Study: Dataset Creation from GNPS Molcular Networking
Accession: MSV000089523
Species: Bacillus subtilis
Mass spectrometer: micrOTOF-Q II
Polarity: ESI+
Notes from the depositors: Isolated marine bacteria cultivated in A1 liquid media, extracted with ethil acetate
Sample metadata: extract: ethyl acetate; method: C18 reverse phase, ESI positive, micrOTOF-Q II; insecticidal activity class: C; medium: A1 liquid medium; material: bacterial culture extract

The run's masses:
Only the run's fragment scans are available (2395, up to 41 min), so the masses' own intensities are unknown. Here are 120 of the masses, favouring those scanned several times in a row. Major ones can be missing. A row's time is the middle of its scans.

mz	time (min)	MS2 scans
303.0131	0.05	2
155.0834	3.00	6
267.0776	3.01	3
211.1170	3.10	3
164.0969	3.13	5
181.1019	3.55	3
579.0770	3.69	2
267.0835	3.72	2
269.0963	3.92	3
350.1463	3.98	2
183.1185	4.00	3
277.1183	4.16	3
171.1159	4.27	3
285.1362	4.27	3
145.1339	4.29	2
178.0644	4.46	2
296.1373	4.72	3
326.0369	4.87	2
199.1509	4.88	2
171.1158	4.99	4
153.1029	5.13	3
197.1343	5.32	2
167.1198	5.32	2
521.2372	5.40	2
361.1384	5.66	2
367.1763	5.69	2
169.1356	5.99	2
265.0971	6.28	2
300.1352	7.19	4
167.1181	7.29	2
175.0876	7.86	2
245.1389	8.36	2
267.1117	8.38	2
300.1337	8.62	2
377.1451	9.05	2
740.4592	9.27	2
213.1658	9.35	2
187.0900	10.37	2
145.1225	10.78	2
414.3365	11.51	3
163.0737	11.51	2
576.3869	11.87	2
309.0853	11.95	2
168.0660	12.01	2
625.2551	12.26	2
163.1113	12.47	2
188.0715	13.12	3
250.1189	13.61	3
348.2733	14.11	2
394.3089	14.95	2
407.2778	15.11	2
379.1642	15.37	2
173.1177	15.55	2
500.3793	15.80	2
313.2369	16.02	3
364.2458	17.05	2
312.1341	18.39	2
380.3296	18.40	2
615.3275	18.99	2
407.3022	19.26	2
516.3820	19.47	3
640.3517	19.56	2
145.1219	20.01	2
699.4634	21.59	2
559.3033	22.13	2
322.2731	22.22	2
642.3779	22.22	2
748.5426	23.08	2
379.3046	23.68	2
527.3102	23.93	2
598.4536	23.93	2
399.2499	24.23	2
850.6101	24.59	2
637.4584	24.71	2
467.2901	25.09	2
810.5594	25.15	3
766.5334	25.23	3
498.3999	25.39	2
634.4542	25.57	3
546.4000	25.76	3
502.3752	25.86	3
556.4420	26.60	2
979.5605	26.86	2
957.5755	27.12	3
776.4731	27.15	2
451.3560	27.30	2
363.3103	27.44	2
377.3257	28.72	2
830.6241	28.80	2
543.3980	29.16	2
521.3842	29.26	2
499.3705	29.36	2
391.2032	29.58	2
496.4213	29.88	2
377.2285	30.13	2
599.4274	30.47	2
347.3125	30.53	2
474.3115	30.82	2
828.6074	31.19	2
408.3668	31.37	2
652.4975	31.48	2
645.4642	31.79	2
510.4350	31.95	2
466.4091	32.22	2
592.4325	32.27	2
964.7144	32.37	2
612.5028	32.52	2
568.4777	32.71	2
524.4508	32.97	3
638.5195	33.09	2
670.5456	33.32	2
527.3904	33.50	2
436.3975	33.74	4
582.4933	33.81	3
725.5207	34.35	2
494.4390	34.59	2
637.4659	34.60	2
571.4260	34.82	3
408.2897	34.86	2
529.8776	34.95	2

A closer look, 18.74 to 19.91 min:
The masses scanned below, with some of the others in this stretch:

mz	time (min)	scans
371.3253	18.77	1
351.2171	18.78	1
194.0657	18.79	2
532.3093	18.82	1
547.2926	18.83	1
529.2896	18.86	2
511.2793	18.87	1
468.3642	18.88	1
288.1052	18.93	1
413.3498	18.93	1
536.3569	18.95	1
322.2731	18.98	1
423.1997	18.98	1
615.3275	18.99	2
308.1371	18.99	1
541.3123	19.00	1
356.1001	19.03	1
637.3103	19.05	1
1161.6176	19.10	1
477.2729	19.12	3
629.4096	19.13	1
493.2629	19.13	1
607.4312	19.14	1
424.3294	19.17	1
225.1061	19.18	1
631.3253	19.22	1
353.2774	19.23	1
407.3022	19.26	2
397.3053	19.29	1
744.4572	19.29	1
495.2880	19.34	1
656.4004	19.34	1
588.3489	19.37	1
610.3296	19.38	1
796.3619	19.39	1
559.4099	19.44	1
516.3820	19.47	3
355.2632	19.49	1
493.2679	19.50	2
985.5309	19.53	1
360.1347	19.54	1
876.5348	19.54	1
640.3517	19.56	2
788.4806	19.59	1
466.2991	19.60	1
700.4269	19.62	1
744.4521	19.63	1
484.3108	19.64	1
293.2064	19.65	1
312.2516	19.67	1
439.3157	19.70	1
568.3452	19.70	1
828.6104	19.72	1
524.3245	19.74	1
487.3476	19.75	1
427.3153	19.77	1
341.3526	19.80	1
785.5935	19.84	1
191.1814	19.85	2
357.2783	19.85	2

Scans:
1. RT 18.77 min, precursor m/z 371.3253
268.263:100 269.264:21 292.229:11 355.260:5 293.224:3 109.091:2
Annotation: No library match. Formula candidates: C21H43N2O3+ 0.27.

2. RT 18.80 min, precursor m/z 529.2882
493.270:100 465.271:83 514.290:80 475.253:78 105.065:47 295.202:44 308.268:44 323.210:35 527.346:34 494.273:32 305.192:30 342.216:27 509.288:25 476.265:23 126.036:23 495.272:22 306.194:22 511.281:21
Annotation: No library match. No formula scored well. Precursor loses 3 H2O to 475.253, CH2O2 + H2O to 465.271.

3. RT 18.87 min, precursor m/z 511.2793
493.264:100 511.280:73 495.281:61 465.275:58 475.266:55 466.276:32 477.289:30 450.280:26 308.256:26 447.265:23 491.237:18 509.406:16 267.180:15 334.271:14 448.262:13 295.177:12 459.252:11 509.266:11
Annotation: Ion formula probably C29H39N2O6+.
Chance of each structure for C29H38N2O6 [M+H]+: Maltophilin, CCC1CC2CC3C4CC=CC(=O)NCCC(O)C5NC(=O)C(=C(O)C=CC4CC(=O)C3C2C1C)C5=O 0.20 | other 0.80
Peak assignments: 267.180 = C12H27O6+ | 295.177 = C19H23N2O+ | 308.256 = C19H34NO2+ | 447.265 = C28H35N2O3+ (loss of CH2O2 + H2O) | 459.252 = C25H35N2O6+ (loss of C4H4) | 465.275 = C28H37N2O4+ (loss of CH2O2) | 493.264 = C29H37N2O5+ (loss of H2O) | 511.280 = precursor

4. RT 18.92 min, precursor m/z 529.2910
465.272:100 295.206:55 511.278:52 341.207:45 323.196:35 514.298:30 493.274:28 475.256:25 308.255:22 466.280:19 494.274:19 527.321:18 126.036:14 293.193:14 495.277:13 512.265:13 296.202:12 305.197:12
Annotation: Ion formula probably C29H41N2O7+.
Peak assignments: 293.193 = C14H29O6+ | 295.206 = C21H27O+ | 308.255 = C19H34NO2+ | 465.272 = C28H37N2O4+ (loss of CH2O2 + H2O) | 475.256 = C29H35N2O4+ (loss of 3 H2O) | 511.278 = C29H39N2O6+ (loss of H2O) | 512.265 = C29H38NO7+ (loss of NH3)

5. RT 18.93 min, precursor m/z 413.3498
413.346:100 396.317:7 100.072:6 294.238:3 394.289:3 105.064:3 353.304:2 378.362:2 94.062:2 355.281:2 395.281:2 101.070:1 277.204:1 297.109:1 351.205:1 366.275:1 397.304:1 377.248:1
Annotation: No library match. Formula candidates: C22H45N4O3+ 0.16. Low-mass fragments fit 105.064 C3H9N2O2+, 101.070 C4H9N2O+.

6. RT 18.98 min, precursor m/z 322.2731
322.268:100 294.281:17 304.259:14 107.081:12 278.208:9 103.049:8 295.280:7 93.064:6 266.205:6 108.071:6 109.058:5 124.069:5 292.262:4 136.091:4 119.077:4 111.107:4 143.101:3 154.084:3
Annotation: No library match. No formula scored well. Precursor loses H2O to 304.259, CH2O to 292.262.

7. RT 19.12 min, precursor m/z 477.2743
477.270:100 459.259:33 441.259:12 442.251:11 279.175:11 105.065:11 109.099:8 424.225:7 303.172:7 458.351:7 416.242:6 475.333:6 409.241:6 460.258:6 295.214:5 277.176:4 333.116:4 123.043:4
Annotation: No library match. No formula scored well. Precursor loses H2O to 459.259.

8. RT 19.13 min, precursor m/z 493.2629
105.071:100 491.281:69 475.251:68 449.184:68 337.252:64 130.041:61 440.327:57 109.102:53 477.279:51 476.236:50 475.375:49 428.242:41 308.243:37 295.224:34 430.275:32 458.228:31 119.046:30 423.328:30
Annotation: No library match. No formula scored well. Precursor loses NH3 to 476.236, H2O to 475.251. Low-mass fragments fit 109.102 C8H13+.

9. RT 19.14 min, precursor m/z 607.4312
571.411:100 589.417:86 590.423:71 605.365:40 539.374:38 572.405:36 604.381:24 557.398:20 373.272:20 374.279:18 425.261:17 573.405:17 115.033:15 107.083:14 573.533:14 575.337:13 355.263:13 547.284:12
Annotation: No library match. No formula scored well. Precursor loses H2O to 589.417, 2 H2O to 571.411.

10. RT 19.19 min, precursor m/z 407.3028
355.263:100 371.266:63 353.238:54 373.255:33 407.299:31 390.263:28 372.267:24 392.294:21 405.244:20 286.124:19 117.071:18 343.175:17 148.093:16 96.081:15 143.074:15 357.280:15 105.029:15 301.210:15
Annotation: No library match. No formula scored well. Low-mass fragments fit 96.081 C6H10N+.

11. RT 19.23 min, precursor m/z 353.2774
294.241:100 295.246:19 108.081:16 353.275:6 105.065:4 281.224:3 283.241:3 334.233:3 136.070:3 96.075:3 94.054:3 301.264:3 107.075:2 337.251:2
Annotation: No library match. Formula candidates: C20H37N2O3+ 0.11. Low-mass fragments fit 108.081 C7H10N+.

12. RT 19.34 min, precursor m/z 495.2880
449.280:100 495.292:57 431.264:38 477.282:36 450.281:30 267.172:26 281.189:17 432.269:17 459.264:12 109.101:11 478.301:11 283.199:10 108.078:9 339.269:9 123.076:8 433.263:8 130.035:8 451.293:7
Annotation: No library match. No formula scored well. Precursor loses 2 H2O to 459.264, CH2O2 to 449.280.

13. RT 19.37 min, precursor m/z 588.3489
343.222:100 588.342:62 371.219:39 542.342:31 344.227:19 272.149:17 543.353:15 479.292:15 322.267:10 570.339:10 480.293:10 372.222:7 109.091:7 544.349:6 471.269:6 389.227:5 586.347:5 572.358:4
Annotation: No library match. Formula candidates: C31H51NNaO8+ 0.09. Precursor loses H2O to 570.339, CH2O2 to 542.342.

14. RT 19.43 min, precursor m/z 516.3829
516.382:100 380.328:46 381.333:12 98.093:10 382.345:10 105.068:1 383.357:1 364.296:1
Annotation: Ion formula probably C35H50NO2+. Likely class: Steroids and steroid derivatives.
Chance of each structure for C35H49NO2 [M+H]+: CC1CCC2C(C)C3C(CC4C5CC=C6CC(OC(=O)Cc7ccccc7)CCC6(C)C5CCC43C)N2C1 (in silico) 0.08 | CC1CCC2C(C)C3CCC4C(CC5C4CC=C4CC(OC(=O)Cc6ccccc6)CCC45C)C3CN2C1 (in silico) 0.06 | other 0.86
Peak assignments: 380.328 = C27H42N+ (loss of C8H8O2) | 382.345 = C27H44N+ (loss of C8H6O2) | 516.382 = precursor

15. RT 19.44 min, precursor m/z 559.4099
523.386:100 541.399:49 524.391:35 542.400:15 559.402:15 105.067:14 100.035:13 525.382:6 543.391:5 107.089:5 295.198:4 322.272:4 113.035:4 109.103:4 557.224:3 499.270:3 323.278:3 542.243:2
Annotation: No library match. Formula candidates: C33H55N2O5+ 0.90. The first would be C33H54N2O5 as [M+H]+. Under C33H55N2O5+: assigned ions: 541.399 C33H53N2O4+, 523.386 C33H51N2O3+, 322.272 C20H36NO2+, 295.198 C16H27N2O3+, 113.035 C4H5N2O2+, 105.067 C3H9N2O2+. Precursor loses H2O to 541.399, 2 H2O to 523.386.

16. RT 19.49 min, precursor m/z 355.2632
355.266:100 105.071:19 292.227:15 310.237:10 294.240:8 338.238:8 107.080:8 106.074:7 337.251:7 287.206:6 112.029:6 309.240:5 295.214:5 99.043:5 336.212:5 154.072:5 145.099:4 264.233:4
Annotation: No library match. Formula candidates: C19H35N2O4+ 0.39. Precursor loses H2O to 337.251, CH3NO to 310.237.

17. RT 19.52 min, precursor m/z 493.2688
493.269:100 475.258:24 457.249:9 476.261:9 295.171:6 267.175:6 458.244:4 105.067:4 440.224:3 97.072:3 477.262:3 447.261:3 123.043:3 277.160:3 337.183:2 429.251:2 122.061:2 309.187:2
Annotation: Ion formula probably C29H37N2O5+.
Peak assignments: 105.067 = C3H9N2O2+ | 122.061 = C7H8NO+ | 123.043 = C7H7O2+ | 267.175 = C19H23O+ | 277.160 = C20H21O+ | 309.187 = C21H25O2+ (loss of C8H12N2O3) | 429.251 = C28H33N2O2+ (loss of CH2O2 + H2O) | 440.224 = C29H30NO3+ (loss of 2 H2O + NH3) | 447.261 = C28H35N2O3+ (loss of CH2O2) | 457.249 = C29H33N2O3+ (loss of 2 H2O) | 475.258 = C29H35N2O4+ (loss of H2O) | 493.269 = precursor

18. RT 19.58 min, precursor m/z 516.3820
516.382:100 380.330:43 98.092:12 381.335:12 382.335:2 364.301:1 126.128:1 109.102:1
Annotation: Ion formula probably C35H50NO2+. Likely class: Steroids and steroid derivatives.
Chance of each structure for C35H49NO2 [M+H]+: CC1CCC2C(C)C3C(CC4C5CC=C6CC(OC(=O)Cc7ccccc7)CCC6(C)C5CCC43C)N2C1 (in silico) 0.08 | CC1CCC2C(C)C3CCC4C(CC5C4CC=C4CC(OC(=O)Cc6ccccc6)CCC45C)C3CN2C1 (in silico) 0.06 | other 0.86
Peak assignments: 380.330 = C27H42N+ (loss of C8H8O2) | 516.382 = precursor

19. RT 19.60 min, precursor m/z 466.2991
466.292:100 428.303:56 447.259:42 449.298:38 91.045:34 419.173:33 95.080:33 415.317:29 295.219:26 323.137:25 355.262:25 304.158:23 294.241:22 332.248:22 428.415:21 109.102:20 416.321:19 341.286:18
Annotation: Ion formula probably C26H44NO4S+.

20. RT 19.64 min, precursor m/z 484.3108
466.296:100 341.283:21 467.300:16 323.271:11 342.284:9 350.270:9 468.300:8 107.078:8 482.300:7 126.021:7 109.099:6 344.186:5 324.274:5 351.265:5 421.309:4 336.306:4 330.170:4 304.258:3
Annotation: Formula C26H45NO5S, ion [M+H]+. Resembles Taurolithocholic acid (CC(CCC(O)=NCCS(=O)(=O)O)C1CCC2C3CCC4CC(O)CCC4(C)C3CCC12C) but not peak for peak; possibly an isomer.
Peak assignments: 126.021 = C2H8NO3S+ | 323.271 = C24H35+ | 466.296 = C26H44NO4S+ (loss of H2O)

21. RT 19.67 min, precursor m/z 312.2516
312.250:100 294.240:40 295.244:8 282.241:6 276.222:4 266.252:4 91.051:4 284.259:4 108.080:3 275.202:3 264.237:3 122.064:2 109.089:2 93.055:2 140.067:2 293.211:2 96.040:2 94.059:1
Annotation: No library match. Formula candidates: C18H34NO3+ 0.81. The first would be C18H33NO3 as [M+H]+. Under C18H34NO3+: assigned ions: 294.240 C18H32NO2+, 284.259 C17H34NO2+, 282.241 C17H32NO2+, 108.080 C7H10N+, 93.055 C3H9O3+. Precursor loses H2O to 294.240, CH2O to 282.241.

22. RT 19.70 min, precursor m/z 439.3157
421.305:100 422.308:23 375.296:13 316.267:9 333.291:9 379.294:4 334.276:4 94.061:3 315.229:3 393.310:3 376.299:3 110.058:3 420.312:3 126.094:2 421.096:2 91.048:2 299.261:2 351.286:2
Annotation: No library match. Formula candidates: C24H43N2O5+ 0.86. The first would be C24H42N2O5 as [M+H]+. Under C24H43N2O5+: fragments: 421.305 C24H41N2O4+, 379.294 C22H39N2O3+, 333.291 C21H37N2O+. Precursor loses H2O to 421.305, CH2O2 + H2O to 375.296.

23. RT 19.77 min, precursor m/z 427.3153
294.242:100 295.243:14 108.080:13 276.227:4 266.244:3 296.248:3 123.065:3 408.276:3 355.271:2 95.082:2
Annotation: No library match. Formula candidates: C23H43N2O5+ 0.16.

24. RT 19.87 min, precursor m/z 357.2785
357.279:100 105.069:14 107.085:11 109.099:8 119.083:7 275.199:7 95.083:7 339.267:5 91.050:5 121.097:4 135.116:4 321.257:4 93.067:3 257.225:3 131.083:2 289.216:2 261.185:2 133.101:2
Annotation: Ion formula probably C24H37O2+.
Peak assignments: 105.069 = C8H9+ | 107.085 = C8H11+ | 109.099 = C8H13+ | 119.083 = C9H11+ | 133.101 = C10H13+ | 135.116 = C10H15+ | 257.225 = C19H29+ (loss of C5H8O2) | 261.185 = C17H25O2+ (loss of C7H12) | 275.199 = C18H27O2+ (loss of C6H10) | 289.216 = C19H29O2+ (loss of C5H8) | 321.257 = C24H33+ (loss of 2 H2O) | 339.267 = C24H35O+ (loss of H2O) | 357.279 = precursor

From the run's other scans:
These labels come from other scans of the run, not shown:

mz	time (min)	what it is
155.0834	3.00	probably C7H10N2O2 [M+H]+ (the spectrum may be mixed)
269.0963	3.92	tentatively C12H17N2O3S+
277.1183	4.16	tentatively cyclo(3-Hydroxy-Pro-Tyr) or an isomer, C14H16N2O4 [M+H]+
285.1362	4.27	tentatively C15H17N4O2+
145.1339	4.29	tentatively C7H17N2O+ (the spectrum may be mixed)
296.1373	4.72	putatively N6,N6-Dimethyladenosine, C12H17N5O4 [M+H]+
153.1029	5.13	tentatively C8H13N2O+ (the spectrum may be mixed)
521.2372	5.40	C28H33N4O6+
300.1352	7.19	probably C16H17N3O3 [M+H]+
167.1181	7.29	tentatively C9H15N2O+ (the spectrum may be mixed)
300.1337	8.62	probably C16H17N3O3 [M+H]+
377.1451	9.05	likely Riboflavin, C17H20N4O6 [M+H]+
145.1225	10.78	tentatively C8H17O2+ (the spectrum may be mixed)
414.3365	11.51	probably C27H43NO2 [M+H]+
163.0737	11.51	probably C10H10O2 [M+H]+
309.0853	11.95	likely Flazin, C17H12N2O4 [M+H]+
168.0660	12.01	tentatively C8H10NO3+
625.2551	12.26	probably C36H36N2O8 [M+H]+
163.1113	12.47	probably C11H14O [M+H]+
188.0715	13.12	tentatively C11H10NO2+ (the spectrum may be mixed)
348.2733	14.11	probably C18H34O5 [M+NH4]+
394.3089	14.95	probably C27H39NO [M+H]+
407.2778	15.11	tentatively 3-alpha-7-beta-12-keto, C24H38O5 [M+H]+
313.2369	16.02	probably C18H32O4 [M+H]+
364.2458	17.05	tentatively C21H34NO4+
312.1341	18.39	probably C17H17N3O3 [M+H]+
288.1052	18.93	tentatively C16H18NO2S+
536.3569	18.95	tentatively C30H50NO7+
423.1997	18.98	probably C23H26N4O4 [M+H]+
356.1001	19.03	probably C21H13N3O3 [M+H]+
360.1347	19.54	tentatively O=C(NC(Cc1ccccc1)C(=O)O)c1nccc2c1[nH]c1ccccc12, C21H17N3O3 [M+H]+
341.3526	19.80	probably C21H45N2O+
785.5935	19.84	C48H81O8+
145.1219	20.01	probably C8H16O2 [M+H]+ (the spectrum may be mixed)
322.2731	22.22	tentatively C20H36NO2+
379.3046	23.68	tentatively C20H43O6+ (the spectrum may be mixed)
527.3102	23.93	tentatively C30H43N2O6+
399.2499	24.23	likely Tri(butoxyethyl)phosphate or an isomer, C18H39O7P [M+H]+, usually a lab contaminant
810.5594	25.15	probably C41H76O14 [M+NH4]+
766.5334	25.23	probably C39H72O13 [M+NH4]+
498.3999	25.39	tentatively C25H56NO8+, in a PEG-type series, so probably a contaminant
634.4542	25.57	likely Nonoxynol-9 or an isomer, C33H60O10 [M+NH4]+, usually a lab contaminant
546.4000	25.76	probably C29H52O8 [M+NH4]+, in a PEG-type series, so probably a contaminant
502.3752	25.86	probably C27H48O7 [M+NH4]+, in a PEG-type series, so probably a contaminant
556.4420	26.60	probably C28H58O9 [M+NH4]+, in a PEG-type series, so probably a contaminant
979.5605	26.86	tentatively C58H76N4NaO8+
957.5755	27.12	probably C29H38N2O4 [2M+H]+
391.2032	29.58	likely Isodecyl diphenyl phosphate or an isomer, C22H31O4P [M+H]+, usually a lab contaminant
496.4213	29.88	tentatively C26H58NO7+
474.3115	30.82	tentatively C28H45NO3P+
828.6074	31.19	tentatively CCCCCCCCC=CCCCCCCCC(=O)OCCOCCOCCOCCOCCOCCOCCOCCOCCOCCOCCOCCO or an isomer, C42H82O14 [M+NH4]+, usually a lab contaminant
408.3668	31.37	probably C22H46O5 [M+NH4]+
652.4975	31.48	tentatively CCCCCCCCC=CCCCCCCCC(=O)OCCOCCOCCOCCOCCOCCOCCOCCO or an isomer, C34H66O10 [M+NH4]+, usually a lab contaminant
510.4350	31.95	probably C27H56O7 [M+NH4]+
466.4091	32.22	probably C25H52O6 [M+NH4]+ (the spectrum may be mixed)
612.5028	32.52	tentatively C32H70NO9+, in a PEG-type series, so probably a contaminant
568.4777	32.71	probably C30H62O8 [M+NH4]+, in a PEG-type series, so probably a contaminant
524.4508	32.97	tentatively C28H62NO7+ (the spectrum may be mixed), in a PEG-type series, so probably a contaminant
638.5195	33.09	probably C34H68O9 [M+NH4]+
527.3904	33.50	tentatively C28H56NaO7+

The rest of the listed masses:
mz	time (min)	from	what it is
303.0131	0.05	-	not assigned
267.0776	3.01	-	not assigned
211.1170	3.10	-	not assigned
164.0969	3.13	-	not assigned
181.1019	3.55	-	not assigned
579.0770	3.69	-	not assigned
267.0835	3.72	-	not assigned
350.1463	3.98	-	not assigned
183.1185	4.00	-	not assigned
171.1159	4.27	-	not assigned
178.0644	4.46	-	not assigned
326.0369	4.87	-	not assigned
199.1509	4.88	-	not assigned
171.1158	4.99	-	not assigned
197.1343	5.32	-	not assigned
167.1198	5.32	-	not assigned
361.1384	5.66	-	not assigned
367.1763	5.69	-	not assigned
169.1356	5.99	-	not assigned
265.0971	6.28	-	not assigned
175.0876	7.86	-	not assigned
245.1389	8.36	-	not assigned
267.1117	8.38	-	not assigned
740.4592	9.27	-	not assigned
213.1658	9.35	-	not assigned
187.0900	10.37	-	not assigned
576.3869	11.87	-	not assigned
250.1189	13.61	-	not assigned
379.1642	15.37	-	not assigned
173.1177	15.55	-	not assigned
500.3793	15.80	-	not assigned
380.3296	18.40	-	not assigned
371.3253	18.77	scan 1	not assigned
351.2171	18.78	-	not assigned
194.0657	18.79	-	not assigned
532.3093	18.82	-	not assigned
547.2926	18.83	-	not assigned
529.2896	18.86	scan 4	tentatively C29H41N2O7+
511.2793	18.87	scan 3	tentatively C29H39N2O6+
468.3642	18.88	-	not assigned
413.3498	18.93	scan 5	not assigned
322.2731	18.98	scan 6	not assigned
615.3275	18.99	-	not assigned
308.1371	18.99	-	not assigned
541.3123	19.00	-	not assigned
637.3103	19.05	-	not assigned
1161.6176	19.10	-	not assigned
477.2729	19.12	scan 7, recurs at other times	not assigned (perhaps background, or a peak's tail)
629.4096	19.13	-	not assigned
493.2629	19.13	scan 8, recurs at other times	not assigned (perhaps background, or a peak's tail)
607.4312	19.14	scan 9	not assigned
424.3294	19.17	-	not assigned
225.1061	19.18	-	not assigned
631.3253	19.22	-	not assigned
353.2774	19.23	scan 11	not assigned
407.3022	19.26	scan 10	not assigned
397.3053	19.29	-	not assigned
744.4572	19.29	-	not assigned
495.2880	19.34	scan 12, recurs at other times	not assigned (perhaps background, or a peak's tail)
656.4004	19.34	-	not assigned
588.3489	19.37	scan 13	not assigned
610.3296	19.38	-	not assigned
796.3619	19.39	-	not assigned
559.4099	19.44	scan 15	not assigned
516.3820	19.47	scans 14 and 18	tentatively C35H50NO2+
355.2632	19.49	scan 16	not assigned
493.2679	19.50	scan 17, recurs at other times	tentatively C29H37N2O5+ (perhaps background, or a peak's tail)
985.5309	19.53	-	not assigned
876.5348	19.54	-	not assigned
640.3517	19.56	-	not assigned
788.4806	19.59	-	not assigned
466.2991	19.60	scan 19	tentatively C26H44NO4S+
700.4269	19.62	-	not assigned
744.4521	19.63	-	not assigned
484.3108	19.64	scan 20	tentatively Taurolithocholic acid or an isomer, C26H45NO5S [M+H]+
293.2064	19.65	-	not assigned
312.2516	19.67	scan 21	not assigned
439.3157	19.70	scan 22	not assigned
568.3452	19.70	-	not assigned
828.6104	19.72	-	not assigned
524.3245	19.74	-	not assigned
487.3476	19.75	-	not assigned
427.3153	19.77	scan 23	not assigned
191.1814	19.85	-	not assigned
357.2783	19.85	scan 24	tentatively C24H37O2+
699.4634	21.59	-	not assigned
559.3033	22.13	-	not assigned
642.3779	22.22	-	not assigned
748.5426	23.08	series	likely an ethoxylated polymer, in a series 44.026 Da apart in neutral mass
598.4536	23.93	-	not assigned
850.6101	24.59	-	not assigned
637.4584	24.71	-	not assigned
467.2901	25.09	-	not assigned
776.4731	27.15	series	likely an ethoxylated polymer, in a series 44.026 Da apart in neutral mass
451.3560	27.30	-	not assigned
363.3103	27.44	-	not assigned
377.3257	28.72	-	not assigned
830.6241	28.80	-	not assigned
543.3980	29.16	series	likely an ethoxylated polymer, in a series 44.026 Da apart in neutral mass
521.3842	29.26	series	likely an ethoxylated polymer, in a series 44.026 Da apart in neutral mass
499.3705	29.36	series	likely an ethoxylated polymer, in a series 44.026 Da apart in neutral mass
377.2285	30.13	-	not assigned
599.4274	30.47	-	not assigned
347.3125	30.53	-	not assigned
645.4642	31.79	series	likely an ethoxylated polymer, in a series 44.026 Da apart in neutral mass
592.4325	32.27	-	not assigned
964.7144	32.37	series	likely an ethoxylated polymer, in a series 44.026 Da apart in neutral mass
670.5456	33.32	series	likely an ethoxylated polymer, in a series 44.026 Da apart in neutral mass
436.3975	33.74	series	likely an ethoxylated polymer, in a series 44.026 Da apart in neutral mass
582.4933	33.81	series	likely an ethoxylated polymer, in a series 44.026 Da apart in neutral mass
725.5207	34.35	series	likely an ethoxylated polymer, in a series 44.026 Da apart in neutral mass
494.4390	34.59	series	likely an ethoxylated polymer, in a series 44.026 Da apart in neutral mass
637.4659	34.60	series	likely an ethoxylated polymer, in a series 44.026 Da apart in neutral mass
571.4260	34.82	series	likely an ethoxylated polymer, in a series 44.026 Da apart in neutral mass
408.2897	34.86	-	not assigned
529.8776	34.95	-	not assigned